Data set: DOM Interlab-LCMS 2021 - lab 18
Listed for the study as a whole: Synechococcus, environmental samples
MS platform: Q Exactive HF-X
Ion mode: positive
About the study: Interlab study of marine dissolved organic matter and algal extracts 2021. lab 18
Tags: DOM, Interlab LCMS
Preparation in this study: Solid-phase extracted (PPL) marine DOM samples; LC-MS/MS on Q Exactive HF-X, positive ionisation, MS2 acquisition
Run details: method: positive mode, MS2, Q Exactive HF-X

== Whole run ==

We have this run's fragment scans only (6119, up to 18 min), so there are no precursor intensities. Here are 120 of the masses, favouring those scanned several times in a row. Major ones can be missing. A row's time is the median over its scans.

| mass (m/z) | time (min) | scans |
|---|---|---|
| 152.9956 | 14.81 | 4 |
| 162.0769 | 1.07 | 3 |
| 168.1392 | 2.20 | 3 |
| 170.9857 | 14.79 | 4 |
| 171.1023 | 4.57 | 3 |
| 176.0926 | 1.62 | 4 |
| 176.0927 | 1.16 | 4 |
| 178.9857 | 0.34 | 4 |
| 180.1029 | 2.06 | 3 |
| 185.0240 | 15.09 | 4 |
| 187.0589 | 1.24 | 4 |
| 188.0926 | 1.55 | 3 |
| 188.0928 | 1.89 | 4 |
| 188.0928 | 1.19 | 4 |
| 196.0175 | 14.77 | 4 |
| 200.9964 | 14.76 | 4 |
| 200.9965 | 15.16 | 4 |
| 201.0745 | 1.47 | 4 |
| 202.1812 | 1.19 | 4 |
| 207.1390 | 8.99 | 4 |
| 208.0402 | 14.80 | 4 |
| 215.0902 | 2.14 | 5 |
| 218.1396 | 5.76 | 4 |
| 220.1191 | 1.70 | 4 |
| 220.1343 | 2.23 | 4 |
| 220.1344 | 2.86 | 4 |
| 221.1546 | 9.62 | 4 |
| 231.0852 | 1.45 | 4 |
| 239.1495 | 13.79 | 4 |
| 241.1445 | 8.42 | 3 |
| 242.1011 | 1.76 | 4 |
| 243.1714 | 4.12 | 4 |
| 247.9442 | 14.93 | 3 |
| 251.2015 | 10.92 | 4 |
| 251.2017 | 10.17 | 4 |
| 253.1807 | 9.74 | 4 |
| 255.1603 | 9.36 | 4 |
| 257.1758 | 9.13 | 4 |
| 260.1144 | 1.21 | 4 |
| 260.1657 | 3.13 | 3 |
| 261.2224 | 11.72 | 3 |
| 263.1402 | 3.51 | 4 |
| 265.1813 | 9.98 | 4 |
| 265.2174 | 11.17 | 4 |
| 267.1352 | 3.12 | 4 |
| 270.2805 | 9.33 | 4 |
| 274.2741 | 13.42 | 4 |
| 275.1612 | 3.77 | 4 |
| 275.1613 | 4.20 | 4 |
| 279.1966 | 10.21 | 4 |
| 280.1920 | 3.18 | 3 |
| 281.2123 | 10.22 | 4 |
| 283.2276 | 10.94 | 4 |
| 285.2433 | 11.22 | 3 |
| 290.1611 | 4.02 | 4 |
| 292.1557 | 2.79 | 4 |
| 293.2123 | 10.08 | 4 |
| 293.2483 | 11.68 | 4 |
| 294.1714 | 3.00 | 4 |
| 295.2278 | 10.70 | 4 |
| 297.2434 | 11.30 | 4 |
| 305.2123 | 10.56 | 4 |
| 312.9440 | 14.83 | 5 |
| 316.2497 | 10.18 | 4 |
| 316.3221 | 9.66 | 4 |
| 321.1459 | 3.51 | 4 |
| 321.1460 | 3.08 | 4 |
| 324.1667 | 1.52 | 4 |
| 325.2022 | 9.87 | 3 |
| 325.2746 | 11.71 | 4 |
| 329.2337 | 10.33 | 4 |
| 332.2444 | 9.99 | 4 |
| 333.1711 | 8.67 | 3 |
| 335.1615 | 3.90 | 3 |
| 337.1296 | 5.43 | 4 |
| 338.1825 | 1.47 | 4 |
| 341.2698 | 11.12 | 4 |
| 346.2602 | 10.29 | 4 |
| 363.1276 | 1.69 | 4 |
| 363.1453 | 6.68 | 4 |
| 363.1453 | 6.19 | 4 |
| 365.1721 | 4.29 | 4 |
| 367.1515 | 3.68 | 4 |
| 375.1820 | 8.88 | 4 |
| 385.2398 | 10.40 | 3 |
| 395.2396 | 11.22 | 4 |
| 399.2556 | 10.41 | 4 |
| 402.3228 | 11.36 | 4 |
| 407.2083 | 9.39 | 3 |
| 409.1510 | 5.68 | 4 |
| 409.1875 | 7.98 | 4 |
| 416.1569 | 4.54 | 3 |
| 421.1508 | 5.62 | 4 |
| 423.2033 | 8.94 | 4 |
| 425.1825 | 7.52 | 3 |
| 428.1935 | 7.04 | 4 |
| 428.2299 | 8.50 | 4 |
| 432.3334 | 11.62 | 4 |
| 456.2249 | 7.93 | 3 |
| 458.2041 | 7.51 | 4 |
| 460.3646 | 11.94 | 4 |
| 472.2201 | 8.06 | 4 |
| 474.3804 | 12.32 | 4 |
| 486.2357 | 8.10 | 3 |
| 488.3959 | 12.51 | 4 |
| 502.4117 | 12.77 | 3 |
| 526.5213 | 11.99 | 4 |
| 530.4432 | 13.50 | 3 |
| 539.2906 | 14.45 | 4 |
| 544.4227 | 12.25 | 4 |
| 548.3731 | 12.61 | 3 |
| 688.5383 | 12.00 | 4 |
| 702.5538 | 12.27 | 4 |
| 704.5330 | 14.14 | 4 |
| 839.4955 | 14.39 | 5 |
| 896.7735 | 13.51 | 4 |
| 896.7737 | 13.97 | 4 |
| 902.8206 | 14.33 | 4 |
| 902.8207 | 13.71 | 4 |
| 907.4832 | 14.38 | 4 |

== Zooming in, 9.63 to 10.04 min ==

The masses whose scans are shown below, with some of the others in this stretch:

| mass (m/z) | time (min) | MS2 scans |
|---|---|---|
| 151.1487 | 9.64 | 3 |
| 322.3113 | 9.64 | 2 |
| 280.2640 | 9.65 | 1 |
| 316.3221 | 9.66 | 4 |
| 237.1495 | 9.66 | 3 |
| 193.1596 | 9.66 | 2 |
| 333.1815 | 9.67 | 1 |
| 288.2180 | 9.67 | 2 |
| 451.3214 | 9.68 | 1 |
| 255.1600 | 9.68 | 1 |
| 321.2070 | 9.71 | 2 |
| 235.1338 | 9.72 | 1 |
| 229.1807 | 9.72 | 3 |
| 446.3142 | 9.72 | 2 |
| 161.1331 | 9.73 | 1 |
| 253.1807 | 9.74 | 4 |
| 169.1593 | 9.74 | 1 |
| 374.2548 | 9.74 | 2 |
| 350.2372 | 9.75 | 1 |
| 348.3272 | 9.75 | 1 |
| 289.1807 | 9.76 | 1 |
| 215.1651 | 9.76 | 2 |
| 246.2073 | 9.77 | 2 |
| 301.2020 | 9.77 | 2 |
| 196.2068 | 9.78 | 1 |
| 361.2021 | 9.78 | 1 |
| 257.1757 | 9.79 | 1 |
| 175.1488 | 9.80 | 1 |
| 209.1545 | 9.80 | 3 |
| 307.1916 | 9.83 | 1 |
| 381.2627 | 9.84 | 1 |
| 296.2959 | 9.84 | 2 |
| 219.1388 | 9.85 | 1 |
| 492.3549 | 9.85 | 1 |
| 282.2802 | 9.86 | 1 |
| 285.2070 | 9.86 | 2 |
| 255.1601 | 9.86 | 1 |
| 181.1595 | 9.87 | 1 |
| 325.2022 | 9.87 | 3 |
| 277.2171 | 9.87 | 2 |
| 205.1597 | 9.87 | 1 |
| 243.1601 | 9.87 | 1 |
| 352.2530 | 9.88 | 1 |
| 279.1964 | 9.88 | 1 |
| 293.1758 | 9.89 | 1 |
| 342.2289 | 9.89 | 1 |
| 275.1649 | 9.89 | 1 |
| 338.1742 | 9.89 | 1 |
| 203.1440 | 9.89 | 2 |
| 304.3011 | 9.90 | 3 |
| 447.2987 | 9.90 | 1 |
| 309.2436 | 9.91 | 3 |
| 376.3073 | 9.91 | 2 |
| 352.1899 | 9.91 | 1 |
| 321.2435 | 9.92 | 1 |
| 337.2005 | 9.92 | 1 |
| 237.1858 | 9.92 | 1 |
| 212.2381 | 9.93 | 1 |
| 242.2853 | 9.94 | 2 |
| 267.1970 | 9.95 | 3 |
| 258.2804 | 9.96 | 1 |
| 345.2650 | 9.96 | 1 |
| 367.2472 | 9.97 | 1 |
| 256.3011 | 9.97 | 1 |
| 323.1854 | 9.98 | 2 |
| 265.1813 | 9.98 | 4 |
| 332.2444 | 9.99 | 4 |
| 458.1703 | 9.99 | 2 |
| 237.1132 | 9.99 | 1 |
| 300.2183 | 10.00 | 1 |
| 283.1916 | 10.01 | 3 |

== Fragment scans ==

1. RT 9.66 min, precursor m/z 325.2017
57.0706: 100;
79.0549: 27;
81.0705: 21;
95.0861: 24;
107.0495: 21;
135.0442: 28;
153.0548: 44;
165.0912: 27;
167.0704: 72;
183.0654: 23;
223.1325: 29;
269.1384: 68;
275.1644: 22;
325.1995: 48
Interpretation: The ion is C18H29O5+. Estimated probability 0.99.
Assigned peaks: 325.1995 C18H29O5+ (precursor) | 275.1644 C17H23O3+ | 269.1384 C14H21O5+ | 223.1325 C13H19O3+ | 183.0654 C9H11O4+ | 167.0704 C9H11O3+ | 165.0912 C10H13O2+ | 153.0548 C8H9O3+ | 135.0442 C8H7O2+ | 107.0495 C7H7O+ | 95.0861 C7H11+ | 81.0705 C6H9+ | 79.0549 C6H7+ | 57.0706 C4H9+

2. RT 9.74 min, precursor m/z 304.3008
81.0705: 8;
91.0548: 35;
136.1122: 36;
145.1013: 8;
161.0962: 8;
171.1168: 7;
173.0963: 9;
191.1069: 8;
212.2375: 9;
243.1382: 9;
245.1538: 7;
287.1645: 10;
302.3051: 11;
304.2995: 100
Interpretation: The ion is C21H38N+. Estimated probability 0.99.
Assigned peaks: 304.2995 C21H38N+ (precursor) | 212.2375 C14H30N+ | 145.1013 C11H13+ | 136.1122 C9H14N+ | 91.0548 C7H7+ | 81.0705 C6H9+

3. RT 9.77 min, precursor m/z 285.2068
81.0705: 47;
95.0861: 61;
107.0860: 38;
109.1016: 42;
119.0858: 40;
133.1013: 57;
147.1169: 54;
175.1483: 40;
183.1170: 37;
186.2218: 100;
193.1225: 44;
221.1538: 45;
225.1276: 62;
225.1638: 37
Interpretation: Ion C16H29O4+, likely [M+H]+ of C16H28O4; structure open. Estimated probability 0.82.
Assigned peaks: 221.1538 C14H21O2+ | 183.1170 C14H15+ | 175.1483 C13H19+ | 147.1169 C11H15+ | 133.1013 C10H13+ | 119.0858 C9H11+ | 109.1016 C8H13+ | 107.0860 C8H11+ | 95.0861 C7H11+ | 81.0705 C6H9+

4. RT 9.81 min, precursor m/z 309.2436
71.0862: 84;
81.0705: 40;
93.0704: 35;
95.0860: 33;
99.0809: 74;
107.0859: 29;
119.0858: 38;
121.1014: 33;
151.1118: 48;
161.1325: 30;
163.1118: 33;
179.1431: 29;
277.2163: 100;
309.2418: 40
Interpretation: The ion is C19H33O3+. Estimated probability 1.00.
Assigned peaks: 309.2418 C19H33O3+ (precursor) | 277.2163 C18H29O2+ | 179.1431 C12H19O+ | 163.1118 C11H15O+ | 161.1325 C12H17+ | 151.1118 C10H15O+ | 121.1014 C9H13+ | 119.0858 C9H11+ | 107.0859 C8H11+ | 99.0809 C6H11O+ | 95.0860 C7H11+ | 93.0704 C7H9+ | 81.0705 C6H9+ | 71.0862 C5H11+

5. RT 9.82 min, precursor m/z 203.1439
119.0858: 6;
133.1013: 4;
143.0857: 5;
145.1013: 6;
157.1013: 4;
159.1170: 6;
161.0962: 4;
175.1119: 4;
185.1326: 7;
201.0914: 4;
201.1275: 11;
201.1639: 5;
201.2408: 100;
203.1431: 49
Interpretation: The ion is C14H19O+. Much of the strong signal is not assigned to this ion.

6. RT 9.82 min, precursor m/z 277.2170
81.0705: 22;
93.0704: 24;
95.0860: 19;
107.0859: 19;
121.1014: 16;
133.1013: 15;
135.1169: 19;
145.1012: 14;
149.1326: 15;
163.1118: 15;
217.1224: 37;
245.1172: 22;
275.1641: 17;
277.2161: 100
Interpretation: The ion is C18H29O2+. May be an in-source fragment. Estimated probability 1.00.
Assigned peaks: 277.2161 C18H29O2+ (precursor) | 163.1118 C11H15O+ | 149.1326 C11H17+ | 145.1012 C11H13+ | 135.1169 C10H15+ | 133.1013 C10H13+ | 121.1014 C9H13+ | 107.0859 C8H11+ | 95.0860 C7H11+ | 93.0704 C7H9+ | 81.0705 C6H9+

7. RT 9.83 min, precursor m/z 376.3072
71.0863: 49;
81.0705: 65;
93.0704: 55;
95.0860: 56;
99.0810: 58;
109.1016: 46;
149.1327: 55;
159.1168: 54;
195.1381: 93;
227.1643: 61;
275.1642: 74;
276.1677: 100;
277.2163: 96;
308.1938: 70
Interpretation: Ion C20H42NO5+, likely [M+NH4]+ of C20H38O5; structure open. Estimated probability 0.84.
Assigned peaks: 277.2163 C18H29O2+ | 195.1381 C12H19O2+ | 159.1168 C12H15+ | 149.1327 C11H17+ | 109.1016 C8H13+ | 99.0810 C6H11O+ | 95.0860 C7H11+ | 93.0704 C7H9+ | 81.0705 C6H9+ | 71.0863 C5H11+

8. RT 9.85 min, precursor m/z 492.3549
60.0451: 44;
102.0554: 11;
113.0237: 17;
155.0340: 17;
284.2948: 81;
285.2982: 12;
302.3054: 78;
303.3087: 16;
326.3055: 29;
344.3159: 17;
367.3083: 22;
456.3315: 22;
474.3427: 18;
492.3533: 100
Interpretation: Ion C25H50NO8+, likely [M+H]+ of C25H49NO8; structure open. Estimated probability 0.84.
Assigned peaks: 492.3533 C25H50NO8+ (precursor) | 474.3427 C25H48NO7+ | 456.3315 C25H46NO6+ | 344.3159 C20H42NO3+ | 326.3055 C20H40NO2+ | 302.3054 C18H40NO2+ | 284.2948 C18H38NO+ | 155.0340 C7H7O4+ | 113.0237 C5H5O3+ | 102.0554 C4H8NO2+ | 60.0451 C2H6NO+

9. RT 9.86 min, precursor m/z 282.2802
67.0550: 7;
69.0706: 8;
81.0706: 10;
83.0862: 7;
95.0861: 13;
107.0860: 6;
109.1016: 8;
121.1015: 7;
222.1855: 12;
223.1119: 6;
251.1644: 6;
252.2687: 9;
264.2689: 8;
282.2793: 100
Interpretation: The ion is C18H36NO+. Estimated probability 1.00.
Assigned peaks: 282.2793 C18H36NO+ (precursor) | 264.2689 C18H34N+ | 252.2687 C17H34N+ | 121.1015 C9H13+ | 109.1016 C8H13+ | 107.0860 C8H11+ | 95.0861 C7H11+ | 83.0862 C6H11+ | 81.0706 C6H9+ | 69.0706 C5H9+ | 67.0550 C5H7+

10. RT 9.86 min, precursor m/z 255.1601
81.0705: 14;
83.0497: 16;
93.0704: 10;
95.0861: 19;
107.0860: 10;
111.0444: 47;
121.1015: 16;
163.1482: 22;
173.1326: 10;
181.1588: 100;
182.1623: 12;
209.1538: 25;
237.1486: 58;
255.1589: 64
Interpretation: The ion is C14H23O4+. Estimated probability 1.00.
Assigned peaks: 255.1589 C14H23O4+ (precursor) | 237.1486 C14H21O3+ | 209.1538 C13H21O2+ | 181.1588 C12H21O+ | 173.1326 C13H17+ | 163.1482 C12H19+ | 121.1015 C9H13+ | 111.0444 C6H7O2+ | 107.0860 C8H11+ | 95.0861 C7H11+ | 93.0704 C7H9+ | 83.0497 C5H7O+ | 81.0705 C6H9+

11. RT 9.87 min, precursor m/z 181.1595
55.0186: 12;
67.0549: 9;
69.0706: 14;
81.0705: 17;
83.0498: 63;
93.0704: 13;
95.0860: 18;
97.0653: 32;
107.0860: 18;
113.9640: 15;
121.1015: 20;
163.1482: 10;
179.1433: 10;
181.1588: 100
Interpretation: The ion is C12H21O+. Estimated probability 1.00.
Assigned peaks: 181.1588 C12H21O+ (precursor) | 163.1482 C12H19+ | 121.1015 C9H13+ | 107.0860 C8H11+ | 97.0653 C6H9O+ | 95.0860 C7H11+ | 93.0704 C7H9+ | 83.0498 C5H7O+ | 81.0705 C6H9+ | 69.0706 C5H9+ | 67.0549 C5H7+ | 55.0186 C3H3O+

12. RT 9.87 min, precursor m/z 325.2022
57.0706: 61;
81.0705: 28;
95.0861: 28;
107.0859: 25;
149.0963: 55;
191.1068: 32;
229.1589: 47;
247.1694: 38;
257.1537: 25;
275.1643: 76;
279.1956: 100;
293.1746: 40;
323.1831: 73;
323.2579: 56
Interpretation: The ion is C18H29O5+. Estimated probability 0.99.
Assigned peaks: 293.1746 C17H25O4+ | 279.1956 C17H27O3+ | 275.1643 C17H23O3+ | 257.1537 C17H21O2+ | 247.1694 C16H23O2+ | 229.1589 C16H21O+ | 191.1068 C12H15O2+ | 149.0963 C10H13O+ | 107.0859 C8H11+ | 95.0861 C7H11+ | 81.0705 C6H9+ | 57.0706 C4H9+

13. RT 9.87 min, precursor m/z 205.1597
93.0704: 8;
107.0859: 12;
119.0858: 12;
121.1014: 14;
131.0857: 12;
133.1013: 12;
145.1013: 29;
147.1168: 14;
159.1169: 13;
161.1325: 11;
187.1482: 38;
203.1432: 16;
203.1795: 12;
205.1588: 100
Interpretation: The ion is C14H21O+. Estimated probability 1.00.
Assigned peaks: 205.1588 C14H21O+ (precursor) | 187.1482 C14H19+ | 161.1325 C12H17+ | 159.1169 C12H15+ | 147.1168 C11H15+ | 145.1013 C11H13+ | 133.1013 C10H13+ | 131.0857 C10H11+ | 121.1014 C9H13+ | 119.0858 C9H11+ | 107.0859 C8H11+ | 93.0704 C7H9+

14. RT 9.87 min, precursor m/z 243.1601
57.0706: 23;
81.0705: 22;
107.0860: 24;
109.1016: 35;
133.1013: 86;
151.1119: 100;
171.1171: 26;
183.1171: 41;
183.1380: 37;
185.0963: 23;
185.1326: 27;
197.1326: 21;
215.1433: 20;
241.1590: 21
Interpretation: Tentative composition C13H23O4+. Estimated probability 0.65.
Assigned peaks: 183.1380 C11H19O2+ | 171.1171 C13H15+ | 151.1119 C10H15O+ | 133.1013 C10H13+ | 109.1016 C8H13+ | 107.0860 C8H11+ | 81.0705 C6H9+ | 57.0706 C4H9+

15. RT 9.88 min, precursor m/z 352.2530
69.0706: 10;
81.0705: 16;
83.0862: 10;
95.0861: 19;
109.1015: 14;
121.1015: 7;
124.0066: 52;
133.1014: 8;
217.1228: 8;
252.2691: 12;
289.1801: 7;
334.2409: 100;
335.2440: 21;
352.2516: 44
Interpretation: Ion C17H38NO4S+, likely [M+H]+ of C17H37NO4S; structure open. Estimated probability 0.92. Likely class: Organic sulfonic acids and derivatives.
Assigned peaks: 352.2516 C17H38NO4S+ (precursor) | 334.2409 C17H36NO3S+ | 252.2691 C17H34N+ | 133.1014 C10H13+ | 124.0066 C2H6NO3S+ | 121.1015 C9H13+ | 109.1015 C8H13+ | 95.0861 C7H11+ | 83.0862 C6H11+ | 81.0705 C6H9+ | 69.0706 C5H9+

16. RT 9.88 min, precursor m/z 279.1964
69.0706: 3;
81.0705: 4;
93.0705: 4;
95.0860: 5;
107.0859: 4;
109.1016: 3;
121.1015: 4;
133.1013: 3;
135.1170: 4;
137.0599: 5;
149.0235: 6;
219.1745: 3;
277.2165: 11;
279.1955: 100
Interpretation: Ion C17H27O3+, likely [M+H]+ of C17H26O3; structure open. Estimated probability 0.82.
Assigned peaks: 279.1955 C17H27O3+ (precursor) | 219.1745 C15H23O+ | 137.0599 C8H9O2+ | 135.1170 C10H15+ | 133.1013 C10H13+ | 121.1015 C9H13+ | 109.1016 C8H13+ | 107.0859 C8H11+ | 95.0860 C7H11+ | 93.0705 C7H9+ | 81.0705 C6H9+ | 69.0706 C5H9+

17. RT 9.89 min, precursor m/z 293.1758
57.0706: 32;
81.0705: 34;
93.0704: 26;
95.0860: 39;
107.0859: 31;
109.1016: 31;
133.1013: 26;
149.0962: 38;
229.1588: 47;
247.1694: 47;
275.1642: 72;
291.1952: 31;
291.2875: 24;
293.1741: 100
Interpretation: The ion is C17H25O4+. Estimated probability 0.98.
Assigned peaks: 293.1741 C17H25O4+ (precursor) | 275.1642 C17H23O3+ | 247.1694 C16H23O2+ | 229.1588 C16H21O+ | 149.0962 C10H13O+ | 133.1013 C10H13+ | 109.1016 C8H13+ | 107.0859 C8H11+ | 95.0860 C7H11+ | 93.0704 C7H9+ | 81.0705 C6H9+ | 57.0706 C4H9+

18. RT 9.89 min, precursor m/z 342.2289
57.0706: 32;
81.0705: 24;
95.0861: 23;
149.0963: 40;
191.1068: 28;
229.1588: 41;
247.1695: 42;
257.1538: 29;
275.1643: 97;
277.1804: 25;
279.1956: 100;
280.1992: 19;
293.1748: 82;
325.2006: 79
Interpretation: Ion C18H32NO5+, likely [M+NH4]+ of C18H28O5; structure open. Estimated probability 0.95.
Assigned peaks: 325.2006 C18H29O5+ | 293.1748 C17H25O4+ | 279.1956 C17H27O3+ | 277.1804 C17H25O3+ | 275.1643 C17H23O3+ | 257.1538 C17H21O2+ | 247.1695 C16H23O2+ | 229.1588 C16H21O+ | 149.0963 C10H13O+ | 95.0861 C7H11+ | 81.0705 C6H9+ | 57.0706 C4H9+

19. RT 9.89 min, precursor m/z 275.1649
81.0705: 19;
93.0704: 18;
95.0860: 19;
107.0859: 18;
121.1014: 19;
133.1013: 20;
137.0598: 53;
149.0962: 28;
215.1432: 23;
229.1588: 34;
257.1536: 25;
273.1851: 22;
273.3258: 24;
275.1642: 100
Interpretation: The ion is C17H23O3+. Estimated probability 0.99.
Assigned peaks: 275.1642 C17H23O3+ (precursor) | 257.1536 C17H21O2+ | 229.1588 C16H21O+ | 215.1432 C15H19O+ | 149.0962 C10H13O+ | 137.0598 C8H9O2+ | 133.1013 C10H13+ | 121.1014 C9H13+ | 107.0859 C8H11+ | 95.0860 C7H11+ | 93.0704 C7H9+ | 81.0705 C6H9+

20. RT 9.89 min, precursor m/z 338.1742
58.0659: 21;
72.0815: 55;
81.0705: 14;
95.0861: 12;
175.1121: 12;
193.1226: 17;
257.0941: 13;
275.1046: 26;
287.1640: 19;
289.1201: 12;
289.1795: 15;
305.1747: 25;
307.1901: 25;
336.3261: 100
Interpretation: Low-mass fragments fit 95.0861 C7H11+, 81.0705 C6H9+, 72.0815 C4H10N+, 58.0659 C3H8N+.

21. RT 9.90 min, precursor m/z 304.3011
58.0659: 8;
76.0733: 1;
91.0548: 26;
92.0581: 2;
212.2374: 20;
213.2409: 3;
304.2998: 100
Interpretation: The ion is C21H38N+. Estimated probability 1.00. Likely class: Benzene and substituted derivatives.
Assigned peaks: 304.2998 C21H38N+ (precursor) | 212.2374 C14H30N+ | 91.0548 C7H7+ | 58.0659 C3H8N+

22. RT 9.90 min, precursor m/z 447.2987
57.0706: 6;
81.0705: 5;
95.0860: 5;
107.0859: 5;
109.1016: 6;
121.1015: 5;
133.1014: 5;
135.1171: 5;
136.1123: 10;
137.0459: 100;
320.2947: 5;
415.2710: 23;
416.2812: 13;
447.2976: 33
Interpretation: Neutral losses: CH4O to 415.2710. Low-mass fragments fit 136.1123 C9H14N+, 133.1014 C10H13+, 109.1016 C8H13+, 107.0859 C8H11+, 95.0860 C7H11+, 81.0705 C6H9+, 57.0706 C4H9+. Tentative formulas, best first: C24H39N4O4+ 0.20.

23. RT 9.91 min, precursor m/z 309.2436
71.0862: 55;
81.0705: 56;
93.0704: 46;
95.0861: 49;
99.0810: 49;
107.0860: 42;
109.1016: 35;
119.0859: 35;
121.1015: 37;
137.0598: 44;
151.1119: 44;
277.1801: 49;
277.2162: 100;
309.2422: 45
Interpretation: The ion is C19H33O3+. Estimated probability 1.00.
Assigned peaks: 309.2422 C19H33O3+ (precursor) | 277.2162 C18H29O2+ | 151.1119 C10H15O+ | 137.0598 C8H9O2+ | 121.1015 C9H13+ | 119.0859 C9H11+ | 109.1016 C8H13+ | 107.0860 C8H11+ | 99.0810 C6H11O+ | 95.0861 C7H11+ | 93.0704 C7H9+ | 81.0705 C6H9+ | 71.0862 C5H11+

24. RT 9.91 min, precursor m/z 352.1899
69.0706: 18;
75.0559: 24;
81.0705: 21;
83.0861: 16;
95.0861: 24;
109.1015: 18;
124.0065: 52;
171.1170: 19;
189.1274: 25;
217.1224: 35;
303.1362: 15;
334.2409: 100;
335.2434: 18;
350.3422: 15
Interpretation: Tentative composition C20H27NNaO3+. Estimated probability 0.52.
Assigned peaks: 217.1224 C14H17O2+ | 189.1274 C13H17O+ | 171.1170 C13H15+ | 109.1015 C8H13+ | 95.0861 C7H11+ | 83.0861 C6H11+ | 81.0705 C6H9+ | 69.0706 C5H9+

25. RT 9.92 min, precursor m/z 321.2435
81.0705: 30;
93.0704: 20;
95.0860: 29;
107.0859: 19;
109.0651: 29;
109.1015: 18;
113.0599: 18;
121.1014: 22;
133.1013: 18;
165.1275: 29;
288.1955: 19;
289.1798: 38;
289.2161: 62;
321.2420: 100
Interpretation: The ion is C20H33O3+. Estimated probability 1.00.
Assigned peaks: 321.2420 C20H33O3+ (precursor) | 289.2161 C19H29O2+ | 165.1275 C11H17O+ | 133.1013 C10H13+ | 121.1014 C9H13+ | 113.0599 C6H9O2+ | 109.1015 C8H13+ | 109.0651 C7H9O+ | 107.0859 C8H11+ | 95.0860 C7H11+ | 93.0704 C7H9+ | 81.0705 C6H9+

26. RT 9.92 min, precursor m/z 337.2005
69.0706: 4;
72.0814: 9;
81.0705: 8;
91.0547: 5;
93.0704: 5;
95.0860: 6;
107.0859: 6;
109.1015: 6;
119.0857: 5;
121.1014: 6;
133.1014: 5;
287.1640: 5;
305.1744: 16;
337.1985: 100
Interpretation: Ion C17H30NaO5+, likely [M+Na]+ of C17H30O5; structure open. This ion alone may not settle the call. Estimated probability 0.92.
Assigned peaks: 337.1985 C17H30NaO5+ (precursor) | 305.1744 C16H26NaO4+ | 133.1014 C10H13+ | 121.1014 C9H13+ | 119.0857 C9H11+ | 109.1015 C8H13+ | 107.0859 C8H11+ | 95.0860 C7H11+ | 93.0704 C7H9+ | 91.0547 C7H7+ | 81.0705 C6H9+ | 69.0706 C5H9+

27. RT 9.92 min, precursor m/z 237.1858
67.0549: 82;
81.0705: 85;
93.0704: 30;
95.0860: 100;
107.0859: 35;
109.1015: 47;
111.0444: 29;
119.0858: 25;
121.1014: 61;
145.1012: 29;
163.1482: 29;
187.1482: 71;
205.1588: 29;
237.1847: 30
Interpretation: The ion is C15H25O2+. Estimated probability 1.00.
Assigned peaks: 237.1847 C15H25O2+ (precursor) | 205.1588 C14H21O+ | 187.1482 C14H19+ | 163.1482 C12H19+ | 121.1014 C9H13+ | 119.0858 C9H11+ | 111.0444 C6H7O2+ | 109.1015 C8H13+ | 107.0859 C8H11+ | 95.0860 C7H11+ | 93.0704 C7H9+ | 81.0705 C6H9+ | 67.0549 C5H7+

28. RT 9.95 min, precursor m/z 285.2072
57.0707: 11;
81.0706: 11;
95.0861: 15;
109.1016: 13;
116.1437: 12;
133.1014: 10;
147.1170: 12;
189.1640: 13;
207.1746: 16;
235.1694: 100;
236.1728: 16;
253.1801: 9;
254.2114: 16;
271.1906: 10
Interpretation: Ion C16H29O4+, likely [M+H]+ of C16H28O4; structure open. Estimated probability 0.95.
Assigned peaks: 271.1906 C15H27O4+ | 253.1801 C15H25O3+ | 235.1694 C15H23O2+ | 207.1746 C14H23O+ | 189.1640 C14H21+ | 147.1170 C11H15+ | 133.1014 C10H13+ | 109.1016 C8H13+ | 95.0861 C7H11+ | 81.0706 C6H9+ | 57.0707 C4H9+

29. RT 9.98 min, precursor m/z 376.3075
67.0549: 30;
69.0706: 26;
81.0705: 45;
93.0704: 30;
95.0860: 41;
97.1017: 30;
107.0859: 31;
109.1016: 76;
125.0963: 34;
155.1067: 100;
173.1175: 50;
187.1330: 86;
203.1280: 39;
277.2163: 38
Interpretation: Ion C20H42NO5+, likely [M+NH4]+ of C20H38O5; structure open. Estimated probability 0.92. Likely class: Fatty Acyls.
Assigned peaks: 277.2163 C18H29O2+ | 203.1280 C10H19O4+ | 187.1330 C10H19O3+ | 173.1175 C9H17O3+ | 155.1067 C9H15O2+ | 125.0963 C8H13O+ | 109.1016 C8H13+ | 107.0859 C8H11+ | 97.1017 C7H13+ | 95.0860 C7H11+ | 93.0704 C7H9+ | 81.0705 C6H9+ | 69.0706 C5H9+ | 67.0549 C5H7+

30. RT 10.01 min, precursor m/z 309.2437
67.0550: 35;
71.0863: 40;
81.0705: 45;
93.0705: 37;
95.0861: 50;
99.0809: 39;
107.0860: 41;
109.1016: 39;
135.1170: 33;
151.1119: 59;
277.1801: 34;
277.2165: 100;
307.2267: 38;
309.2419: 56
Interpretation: The ion is C19H33O3+. Estimated probability 1.00.
Assigned peaks: 309.2419 C19H33O3+ (precursor) | 277.2165 C18H29O2+ | 151.1119 C10H15O+ | 135.1170 C10H15+ | 109.1016 C8H13+ | 107.0860 C8H11+ | 99.0809 C6H11O+ | 95.0861 C7H11+ | 93.0705 C7H9+ | 81.0705 C6H9+ | 71.0863 C5H11+ | 67.0550 C5H7+

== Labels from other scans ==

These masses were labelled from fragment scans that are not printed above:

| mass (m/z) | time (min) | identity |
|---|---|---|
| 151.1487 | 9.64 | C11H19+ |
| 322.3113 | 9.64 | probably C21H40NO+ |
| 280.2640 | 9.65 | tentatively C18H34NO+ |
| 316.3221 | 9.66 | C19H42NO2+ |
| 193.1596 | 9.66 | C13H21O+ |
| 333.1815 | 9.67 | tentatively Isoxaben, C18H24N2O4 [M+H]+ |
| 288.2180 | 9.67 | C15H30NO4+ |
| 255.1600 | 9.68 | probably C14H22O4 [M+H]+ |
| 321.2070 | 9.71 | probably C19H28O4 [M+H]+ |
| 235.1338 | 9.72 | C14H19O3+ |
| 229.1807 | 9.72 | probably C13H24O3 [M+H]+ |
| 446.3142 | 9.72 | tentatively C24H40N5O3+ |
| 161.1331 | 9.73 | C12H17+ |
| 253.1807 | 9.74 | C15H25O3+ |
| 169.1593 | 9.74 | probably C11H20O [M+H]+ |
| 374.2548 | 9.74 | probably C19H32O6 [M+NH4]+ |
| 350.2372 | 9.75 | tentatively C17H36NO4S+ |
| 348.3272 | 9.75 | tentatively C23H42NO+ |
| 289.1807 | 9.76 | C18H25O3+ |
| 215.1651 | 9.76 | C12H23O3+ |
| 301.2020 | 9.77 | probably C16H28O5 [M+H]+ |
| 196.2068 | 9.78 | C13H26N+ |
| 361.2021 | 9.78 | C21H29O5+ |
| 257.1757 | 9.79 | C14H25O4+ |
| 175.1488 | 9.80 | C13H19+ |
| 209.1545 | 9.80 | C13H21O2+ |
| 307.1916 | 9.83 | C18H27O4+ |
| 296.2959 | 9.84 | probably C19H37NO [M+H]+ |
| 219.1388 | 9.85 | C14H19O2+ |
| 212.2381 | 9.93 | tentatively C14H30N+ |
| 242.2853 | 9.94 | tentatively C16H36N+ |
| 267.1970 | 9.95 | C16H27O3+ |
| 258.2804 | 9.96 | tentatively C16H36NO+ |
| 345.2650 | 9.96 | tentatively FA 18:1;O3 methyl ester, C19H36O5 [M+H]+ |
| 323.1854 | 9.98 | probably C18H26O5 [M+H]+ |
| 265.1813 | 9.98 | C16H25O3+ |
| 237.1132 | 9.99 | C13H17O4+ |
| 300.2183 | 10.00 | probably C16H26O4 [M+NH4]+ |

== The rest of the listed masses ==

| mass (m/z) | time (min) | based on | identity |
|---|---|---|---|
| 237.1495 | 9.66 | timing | probably [M+H-H2O]+ of the molecule that gives 255.1600 (C14H22O4) |
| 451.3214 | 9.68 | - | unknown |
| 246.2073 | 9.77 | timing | probably [M+NH4]+ of the molecule that gives 229.1807 (C13H24O3) |
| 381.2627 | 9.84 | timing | probably [M+Na]+ of the molecule that gives 376.3073 (C20H38O5) |
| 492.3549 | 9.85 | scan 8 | probably C25H49NO8 [M+H]+ |
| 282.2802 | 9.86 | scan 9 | C18H36NO+ |
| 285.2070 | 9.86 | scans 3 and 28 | probably C16H28O4 [M+H]+ |
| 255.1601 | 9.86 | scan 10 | C14H23O4+ |
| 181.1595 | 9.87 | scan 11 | C12H21O+ |
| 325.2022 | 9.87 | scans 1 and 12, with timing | probably [M+H]+ of the molecule that gives 342.2289 (C18H28O5) |
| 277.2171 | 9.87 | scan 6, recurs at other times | C18H29O2+ (perhaps background, or a peak's tail) |
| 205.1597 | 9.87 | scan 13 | C14H21O+ |
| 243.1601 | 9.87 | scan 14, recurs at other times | tentatively C13H23O4+ (perhaps background, or a peak's tail) |
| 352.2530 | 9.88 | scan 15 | probably C17H37NO4S [M+H]+ |
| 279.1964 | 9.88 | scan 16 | probably C17H26O3 [M+H]+ |
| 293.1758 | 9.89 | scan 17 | C17H25O4+ |
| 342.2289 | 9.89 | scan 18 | probably C18H28O5 [M+NH4]+ |
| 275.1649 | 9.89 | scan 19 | C17H23O3+ |
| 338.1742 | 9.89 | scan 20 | unknown |
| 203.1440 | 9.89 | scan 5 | probably C14H19O+ (the spectrum may be mixed) |
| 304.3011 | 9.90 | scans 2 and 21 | C21H38N+ |
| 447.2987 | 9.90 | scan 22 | unknown |
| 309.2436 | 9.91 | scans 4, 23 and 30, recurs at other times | C19H33O3+ (perhaps background, or a peak's tail) |
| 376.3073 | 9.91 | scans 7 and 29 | probably C20H38O5 [M+NH4]+ |
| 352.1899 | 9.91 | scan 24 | tentatively C20H27NNaO3+ |
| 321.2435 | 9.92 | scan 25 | C20H33O3+ |
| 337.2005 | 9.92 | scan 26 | probably C17H30O5 [M+Na]+ |
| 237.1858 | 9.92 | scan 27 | C15H25O2+ |
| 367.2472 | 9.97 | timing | probably [M+Na]+ of the molecule that gives 345.2650 (tentatively FA 18:1;O3 methyl ester) |
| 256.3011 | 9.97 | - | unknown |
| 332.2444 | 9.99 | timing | probably [M+NH4]+ of the molecule that gives 337.2005 (C17H30O5) |
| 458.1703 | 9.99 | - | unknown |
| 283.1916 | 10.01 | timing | probably [M+H]+ of the molecule that gives 300.2183 (C16H26O4) |

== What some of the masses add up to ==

- At 9.68 min, 2 masses probably come from one molecule, C14H22O4: 255.1600 [M+H]+ and 237.1495 [M+H-H2O]+.
- At 9.72 min, 2 masses probably come from one molecule, C13H24O3: 229.1807 [M+H]+ and 246.2073 [M+NH4]+.
- At 9.89 min, 2 masses probably come from one molecule, C18H28O5: 342.2289 [M+NH4]+ and 325.2022 [M+H]+.
- At 9.91 min, 2 masses probably come from one molecule, C20H38O5: 376.3073 [M+NH4]+ and 381.2627 [M+Na]+.
- At 9.92 min, 2 masses probably come from one molecule, C17H30O5: 337.2005 [M+Na]+ and 332.2444 [M+NH4]+.
- At 9.96 min, 2 masses probably come from one molecule, tentatively FA 18:1;O3 methyl ester (C19H36O5): 345.2650 [M+H]+ and 367.2472 [M+Na]+.
- At 10.00 min, 2 masses probably come from one molecule, C16H26O4: 300.2183 [M+NH4]+ and 283.1916 [M+H]+.